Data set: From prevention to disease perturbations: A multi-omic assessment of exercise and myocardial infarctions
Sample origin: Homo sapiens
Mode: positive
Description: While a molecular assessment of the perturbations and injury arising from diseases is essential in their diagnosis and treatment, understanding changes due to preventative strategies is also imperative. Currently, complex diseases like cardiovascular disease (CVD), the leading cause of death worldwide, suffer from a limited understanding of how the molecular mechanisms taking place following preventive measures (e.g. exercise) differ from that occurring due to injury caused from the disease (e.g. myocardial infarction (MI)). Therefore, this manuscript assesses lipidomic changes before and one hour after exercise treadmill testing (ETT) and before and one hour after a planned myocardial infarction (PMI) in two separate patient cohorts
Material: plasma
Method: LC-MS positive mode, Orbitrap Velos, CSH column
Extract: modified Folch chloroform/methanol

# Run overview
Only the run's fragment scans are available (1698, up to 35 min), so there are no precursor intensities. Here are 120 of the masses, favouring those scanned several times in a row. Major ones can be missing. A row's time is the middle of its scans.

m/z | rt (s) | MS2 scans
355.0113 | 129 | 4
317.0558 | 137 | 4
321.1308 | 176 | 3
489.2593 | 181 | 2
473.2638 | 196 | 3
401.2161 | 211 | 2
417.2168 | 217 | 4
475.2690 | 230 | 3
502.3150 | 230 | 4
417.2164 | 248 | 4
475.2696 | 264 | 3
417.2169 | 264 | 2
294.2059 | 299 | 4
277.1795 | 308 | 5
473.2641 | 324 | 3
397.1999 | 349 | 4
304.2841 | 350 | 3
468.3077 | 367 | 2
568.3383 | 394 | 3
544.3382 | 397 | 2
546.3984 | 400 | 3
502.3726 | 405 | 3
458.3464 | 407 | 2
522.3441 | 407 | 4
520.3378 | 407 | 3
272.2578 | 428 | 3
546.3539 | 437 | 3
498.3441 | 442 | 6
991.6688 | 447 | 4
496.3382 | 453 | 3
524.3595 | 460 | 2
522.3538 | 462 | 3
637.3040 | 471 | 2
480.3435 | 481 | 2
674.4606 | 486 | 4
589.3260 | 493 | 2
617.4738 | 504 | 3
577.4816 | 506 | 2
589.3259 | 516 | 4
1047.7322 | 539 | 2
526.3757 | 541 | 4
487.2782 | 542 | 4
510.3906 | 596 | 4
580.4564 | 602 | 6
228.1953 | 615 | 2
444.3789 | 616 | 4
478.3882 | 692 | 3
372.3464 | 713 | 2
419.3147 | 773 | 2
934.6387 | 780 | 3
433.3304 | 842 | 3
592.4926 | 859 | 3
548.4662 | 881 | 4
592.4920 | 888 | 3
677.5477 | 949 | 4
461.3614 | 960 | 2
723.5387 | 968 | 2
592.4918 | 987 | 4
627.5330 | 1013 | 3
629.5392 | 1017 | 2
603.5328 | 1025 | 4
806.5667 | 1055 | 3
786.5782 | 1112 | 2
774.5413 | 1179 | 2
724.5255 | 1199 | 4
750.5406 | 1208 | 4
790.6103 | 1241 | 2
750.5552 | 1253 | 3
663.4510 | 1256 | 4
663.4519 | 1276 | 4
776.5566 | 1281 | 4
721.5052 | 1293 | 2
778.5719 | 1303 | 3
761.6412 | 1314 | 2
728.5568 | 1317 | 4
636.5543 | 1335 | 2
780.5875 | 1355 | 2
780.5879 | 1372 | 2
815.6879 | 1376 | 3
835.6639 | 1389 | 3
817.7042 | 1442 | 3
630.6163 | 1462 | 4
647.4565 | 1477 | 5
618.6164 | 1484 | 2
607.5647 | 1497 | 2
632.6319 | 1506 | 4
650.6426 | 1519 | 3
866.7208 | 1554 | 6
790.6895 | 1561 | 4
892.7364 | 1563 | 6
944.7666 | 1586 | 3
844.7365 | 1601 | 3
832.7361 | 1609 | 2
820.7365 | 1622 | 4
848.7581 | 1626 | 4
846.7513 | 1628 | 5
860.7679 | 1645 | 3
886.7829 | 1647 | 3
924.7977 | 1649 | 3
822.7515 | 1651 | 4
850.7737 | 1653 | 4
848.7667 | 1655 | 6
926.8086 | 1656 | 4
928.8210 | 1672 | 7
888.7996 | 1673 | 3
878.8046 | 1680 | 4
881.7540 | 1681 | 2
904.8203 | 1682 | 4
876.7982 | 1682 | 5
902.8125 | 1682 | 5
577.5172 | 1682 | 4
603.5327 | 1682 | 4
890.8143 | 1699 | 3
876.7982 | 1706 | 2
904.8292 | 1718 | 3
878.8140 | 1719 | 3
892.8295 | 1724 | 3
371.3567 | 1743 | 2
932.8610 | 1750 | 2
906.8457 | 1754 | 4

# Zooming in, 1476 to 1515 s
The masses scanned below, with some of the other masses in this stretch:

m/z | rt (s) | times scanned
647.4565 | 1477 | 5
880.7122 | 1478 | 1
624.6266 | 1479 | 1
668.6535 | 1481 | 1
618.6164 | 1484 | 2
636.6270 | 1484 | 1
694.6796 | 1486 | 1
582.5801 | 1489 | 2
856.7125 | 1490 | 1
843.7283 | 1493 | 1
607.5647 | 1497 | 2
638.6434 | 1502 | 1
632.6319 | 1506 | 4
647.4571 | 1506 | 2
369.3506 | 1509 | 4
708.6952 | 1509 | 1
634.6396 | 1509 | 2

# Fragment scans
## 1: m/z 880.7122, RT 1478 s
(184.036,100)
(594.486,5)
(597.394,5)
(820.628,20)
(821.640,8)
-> Ion formula probably C52H99NO7P+. A better scan would help confirm this.

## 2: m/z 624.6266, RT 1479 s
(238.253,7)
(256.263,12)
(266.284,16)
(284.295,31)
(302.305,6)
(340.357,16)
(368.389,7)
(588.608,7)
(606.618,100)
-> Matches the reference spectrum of Cer 40:0;O2: C40H81NO3, ion [M+H]+. Belongs to ceramide.
Annotated peaks: 606.618: C40H80NO2+ (H2O lost); 588.608: C40H78NO+ (2 H2O lost); 368.389: C24H50NO+; 340.357: C22H46NO+; 302.305: C18H40NO2+; 284.295: C18H38NO+; 266.284: C18H36N+; 256.263: C16H34NO+; 238.253: C16H32N+

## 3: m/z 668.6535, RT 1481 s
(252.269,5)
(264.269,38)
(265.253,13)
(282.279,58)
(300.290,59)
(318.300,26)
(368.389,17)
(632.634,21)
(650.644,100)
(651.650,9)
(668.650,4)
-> Probably Cer 42:0;O3, C42H85NO4, as [M+H]+. Confidence 0.74.
Annotated peaks: 668.650: C42H86NO4+ precursor; 650.644: C42H84NO3+ (H2O lost); 632.634: C42H82NO2+ (2 H2O lost); 368.389: C24H50NO+; 318.300: C18H40NO3+; 300.290: C18H38NO2+; 282.279: C18H36NO+; 265.253: C18H33O+; 264.269: C18H34N+; 252.269: C17H34N+

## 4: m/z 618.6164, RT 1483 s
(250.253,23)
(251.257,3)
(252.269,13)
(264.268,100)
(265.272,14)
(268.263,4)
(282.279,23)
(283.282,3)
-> Cer 18:1;O2/23:0, C41H81NO3, [M+H-H2O]+; ceramide by its class-specific fragments.
Annotated peaks: 282.279: C18H36NO+; 268.263: C17H34NO+; 264.268: C18H34N+; 252.269: C17H34N+; 250.253: C17H32N+

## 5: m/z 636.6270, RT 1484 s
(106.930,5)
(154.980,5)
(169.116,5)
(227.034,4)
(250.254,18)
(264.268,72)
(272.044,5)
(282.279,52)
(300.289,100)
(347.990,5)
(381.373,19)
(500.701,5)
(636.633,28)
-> Elutes with scan 4, and together they fit one molecule, C41H81NO3, as [M+H-H2O]+ there and [M+H]+ here. Cer 18:1;O2/23:0, C41H81NO3, [M+H]+; ceramide by its class-specific fragments.
Annotated peaks: 636.633: C41H82NO3+ precursor; 381.373: C25H49O2+; 300.289: C18H38NO2+; 282.279: C18H36NO+; 264.268: C18H34N+; 250.254: C17H32N+

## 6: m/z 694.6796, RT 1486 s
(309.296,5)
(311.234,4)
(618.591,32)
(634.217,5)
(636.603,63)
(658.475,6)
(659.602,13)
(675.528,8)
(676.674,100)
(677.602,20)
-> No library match. Candidate ion formulas, none certain: C43H88N3O3+, score 0.23.

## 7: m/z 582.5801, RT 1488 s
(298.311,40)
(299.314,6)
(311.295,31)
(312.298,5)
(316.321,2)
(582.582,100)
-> The ion is C37H76NO3+. Confidence 0.95.
Annotated peaks: 582.582: C37H76NO3+ precursor; 316.321: C19H42NO2+; 311.295: C20H39O2+; 298.311: C19H40NO+

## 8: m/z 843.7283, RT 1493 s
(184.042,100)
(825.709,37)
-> Ion formula probably C49H100N2O6P+.

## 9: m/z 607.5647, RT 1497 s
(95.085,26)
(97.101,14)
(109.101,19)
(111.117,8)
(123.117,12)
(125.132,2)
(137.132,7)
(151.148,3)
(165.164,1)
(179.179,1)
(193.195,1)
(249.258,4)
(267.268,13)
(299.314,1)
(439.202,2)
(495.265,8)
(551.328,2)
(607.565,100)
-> The ion is C39H75O4+. Confidence 1.00. Likely class: Glycerolipids.
Annotated peaks: 607.565: C39H75O4+ precursor; 267.268: C18H35O+; 249.258: C18H33+; 165.164: C12H21+; 151.148: C11H19+; 137.132: C10H17+; 125.132: C9H17+; 123.117: C9H15+; 111.117: C8H15+; 109.101: C8H13+; 97.101: C7H13+; 95.085: C7H11+

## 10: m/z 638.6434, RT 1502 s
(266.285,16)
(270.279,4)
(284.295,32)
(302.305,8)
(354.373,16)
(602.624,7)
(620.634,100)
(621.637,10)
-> Probably Cer 41:0;O2, C41H83NO3, as [M+H]+. Confidence 0.82.
Annotated peaks: 620.634: C41H82NO2+ (H2O lost); 602.624: C41H80NO+ (2 H2O lost); 354.373: C23H48NO+; 302.305: C18H40NO2+; 284.295: C18H38NO+; 266.285: C18H36N+

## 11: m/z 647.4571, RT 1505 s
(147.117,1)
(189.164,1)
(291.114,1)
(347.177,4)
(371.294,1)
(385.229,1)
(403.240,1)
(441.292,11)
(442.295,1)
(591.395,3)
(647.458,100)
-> [M+H]+ of C42H63O3P; best candidate, uncertain: Irgafos 168, CC(C)(C)c1ccc(OP(Oc2ccc(C(C)(C)C)cc2C(C)(C)C)Oc2ccc(C(C)(C)C)cc2C(C)(C)C)c(C(C)(C)C)c1. Confidence 0.61. Likely class: Benzene and substituted derivatives.
Annotated peaks: 647.458: C42H64O3P+ precursor; 591.395: C38H56O3P+ (C4H8 lost); 403.240: C24H36O3P+; 347.177: C20H28O3P+; 291.114: C16H20O3P+; 189.164: C14H21+; 147.117: C11H15+
Chance of each structure for C42H63O3P [M+H]+: Irgafos 168, CC(C)(C)c1ccc(OP(Oc2ccc(C(C)(C)C)cc2C(C)(C)C)Oc2ccc(C(C)(C)C)cc2C(C)(C)C)c(C(C)(C)C)c1 0.61; tris(3,5-ditert-butylphenyl) phosphite, CC(C)(C)c1cc(OP(Oc2cc(C(C)(C)C)cc(C(C)(C)C)c2)Oc2cc(C(C)(C)C)cc(C(C)(C)C)c2)cc(C(C)(C)C)c1 0.07; none of these 0.32

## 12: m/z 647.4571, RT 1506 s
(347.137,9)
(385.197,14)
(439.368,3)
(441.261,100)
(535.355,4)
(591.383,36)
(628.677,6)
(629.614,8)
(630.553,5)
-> The ion is C42H64O3P+. A better scan would help confirm this.

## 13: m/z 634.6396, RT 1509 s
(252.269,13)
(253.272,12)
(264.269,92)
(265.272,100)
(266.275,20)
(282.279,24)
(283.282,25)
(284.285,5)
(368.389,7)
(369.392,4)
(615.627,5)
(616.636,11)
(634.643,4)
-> Ion formula probably C42H82NO2+. The selected precursor is its M+2 isotope peak.

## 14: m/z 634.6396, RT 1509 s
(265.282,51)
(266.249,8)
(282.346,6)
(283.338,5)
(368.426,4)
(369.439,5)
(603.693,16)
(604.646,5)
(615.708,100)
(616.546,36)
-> Ion formula probably C42H82NO2+. The selected precursor is its M+2 isotope peak.

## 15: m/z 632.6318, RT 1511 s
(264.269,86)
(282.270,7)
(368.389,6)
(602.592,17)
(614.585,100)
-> Likely inorganic or metal-containing ion. A better scan would help confirm this. Confidence 0.78.

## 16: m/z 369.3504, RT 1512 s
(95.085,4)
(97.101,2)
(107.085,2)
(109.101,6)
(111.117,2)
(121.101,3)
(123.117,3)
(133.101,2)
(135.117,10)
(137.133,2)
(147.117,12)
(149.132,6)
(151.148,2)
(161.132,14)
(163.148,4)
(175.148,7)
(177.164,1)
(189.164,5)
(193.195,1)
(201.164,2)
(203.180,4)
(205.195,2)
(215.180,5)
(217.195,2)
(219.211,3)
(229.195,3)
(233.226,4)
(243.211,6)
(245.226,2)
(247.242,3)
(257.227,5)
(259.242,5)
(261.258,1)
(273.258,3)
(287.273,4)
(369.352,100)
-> The ion is C27H45+. Confidence 1.00. Likely class: Steroids and steroid derivatives.
Annotated peaks: 369.352: C27H45+ precursor; 287.273: C21H35+ (C6H10 lost); 273.258: C20H33+ (C7H12 lost); 261.258: C19H33+; 259.242: C19H31+; 257.227: C19H29+; 247.242: C18H31+; 245.226: C18H29+; 243.211: C18H27+; 233.226: C17H29+; 229.195: C17H25+; 219.211: C16H27+; 217.195: C16H25+; 215.180: C16H23+; 205.195: C15H25+; 203.180: C15H23+; 201.164: C15H21+; 193.195: C14H25+; 189.164: C14H21+; 177.164: C13H21+; 175.148: C13H19+; 163.148: C12H19+; 161.132: C12H17+; 151.148: C11H19+; 149.132: C11H17+; 147.117: C11H15+; 137.133: C10H17+; 135.117: C10H15+; 133.101: C10H13+; 123.117: C9H15+; 121.101: C9H13+; 111.117: C8H15+; 109.101: C8H13+; 107.085: C8H11+; 97.101: C7H13+; 95.085: C7H11+

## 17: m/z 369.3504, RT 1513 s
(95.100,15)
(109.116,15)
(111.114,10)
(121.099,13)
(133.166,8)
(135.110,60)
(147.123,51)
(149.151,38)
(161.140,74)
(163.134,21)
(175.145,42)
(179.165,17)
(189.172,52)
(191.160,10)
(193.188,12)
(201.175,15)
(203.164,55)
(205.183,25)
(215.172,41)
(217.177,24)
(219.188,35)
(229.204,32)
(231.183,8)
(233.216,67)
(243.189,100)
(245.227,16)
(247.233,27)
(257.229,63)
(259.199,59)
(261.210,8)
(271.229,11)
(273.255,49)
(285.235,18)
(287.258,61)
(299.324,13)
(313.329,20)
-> Ion formula probably C27H45+. A better scan would help confirm this. Much of the strong signal is not assigned to this ion.

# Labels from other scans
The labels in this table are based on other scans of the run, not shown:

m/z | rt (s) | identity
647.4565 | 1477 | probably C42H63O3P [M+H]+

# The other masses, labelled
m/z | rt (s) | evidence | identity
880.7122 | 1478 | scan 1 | tentatively C52H99NO7P+
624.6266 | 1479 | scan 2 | putatively Cer 40:0;O2, C40H81NO3 [M+H]+
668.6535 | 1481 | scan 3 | likely Cer 42:0;O3, C42H85NO4 [M+H]+
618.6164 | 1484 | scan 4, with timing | probably [M+H-H2O]+ of the molecule that gives 636.6270 (Cer 18:1;O2/23:0)
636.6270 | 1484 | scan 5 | Cer 18:1;O2/23:0, C41H81NO3 [M+H]+
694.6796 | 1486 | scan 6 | unknown
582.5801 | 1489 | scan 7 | C37H76NO3+
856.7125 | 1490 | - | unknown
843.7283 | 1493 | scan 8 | tentatively C49H100N2O6P+
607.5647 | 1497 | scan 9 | C39H75O4+
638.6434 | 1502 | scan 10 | likely Cer 41:0;O2, C41H83NO3 [M+H]+
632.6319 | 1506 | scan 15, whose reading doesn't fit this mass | unknown
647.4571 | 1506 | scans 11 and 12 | tentatively Irgafos 168, C42H63O3P [M+H]+, usually a lab contaminant
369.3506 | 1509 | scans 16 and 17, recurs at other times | C27H45+ (perhaps background, or a peak's tail)
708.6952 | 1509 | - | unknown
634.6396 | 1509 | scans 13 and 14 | perhaps an isotope peak of C42H82NO2+

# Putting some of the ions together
- At 1484 s, 2 masses probably come from one molecule, Cer 18:1;O2/23:0 (C41H81NO3): 636.6270 [M+H]+ and 618.6164 [M+H-H2O]+.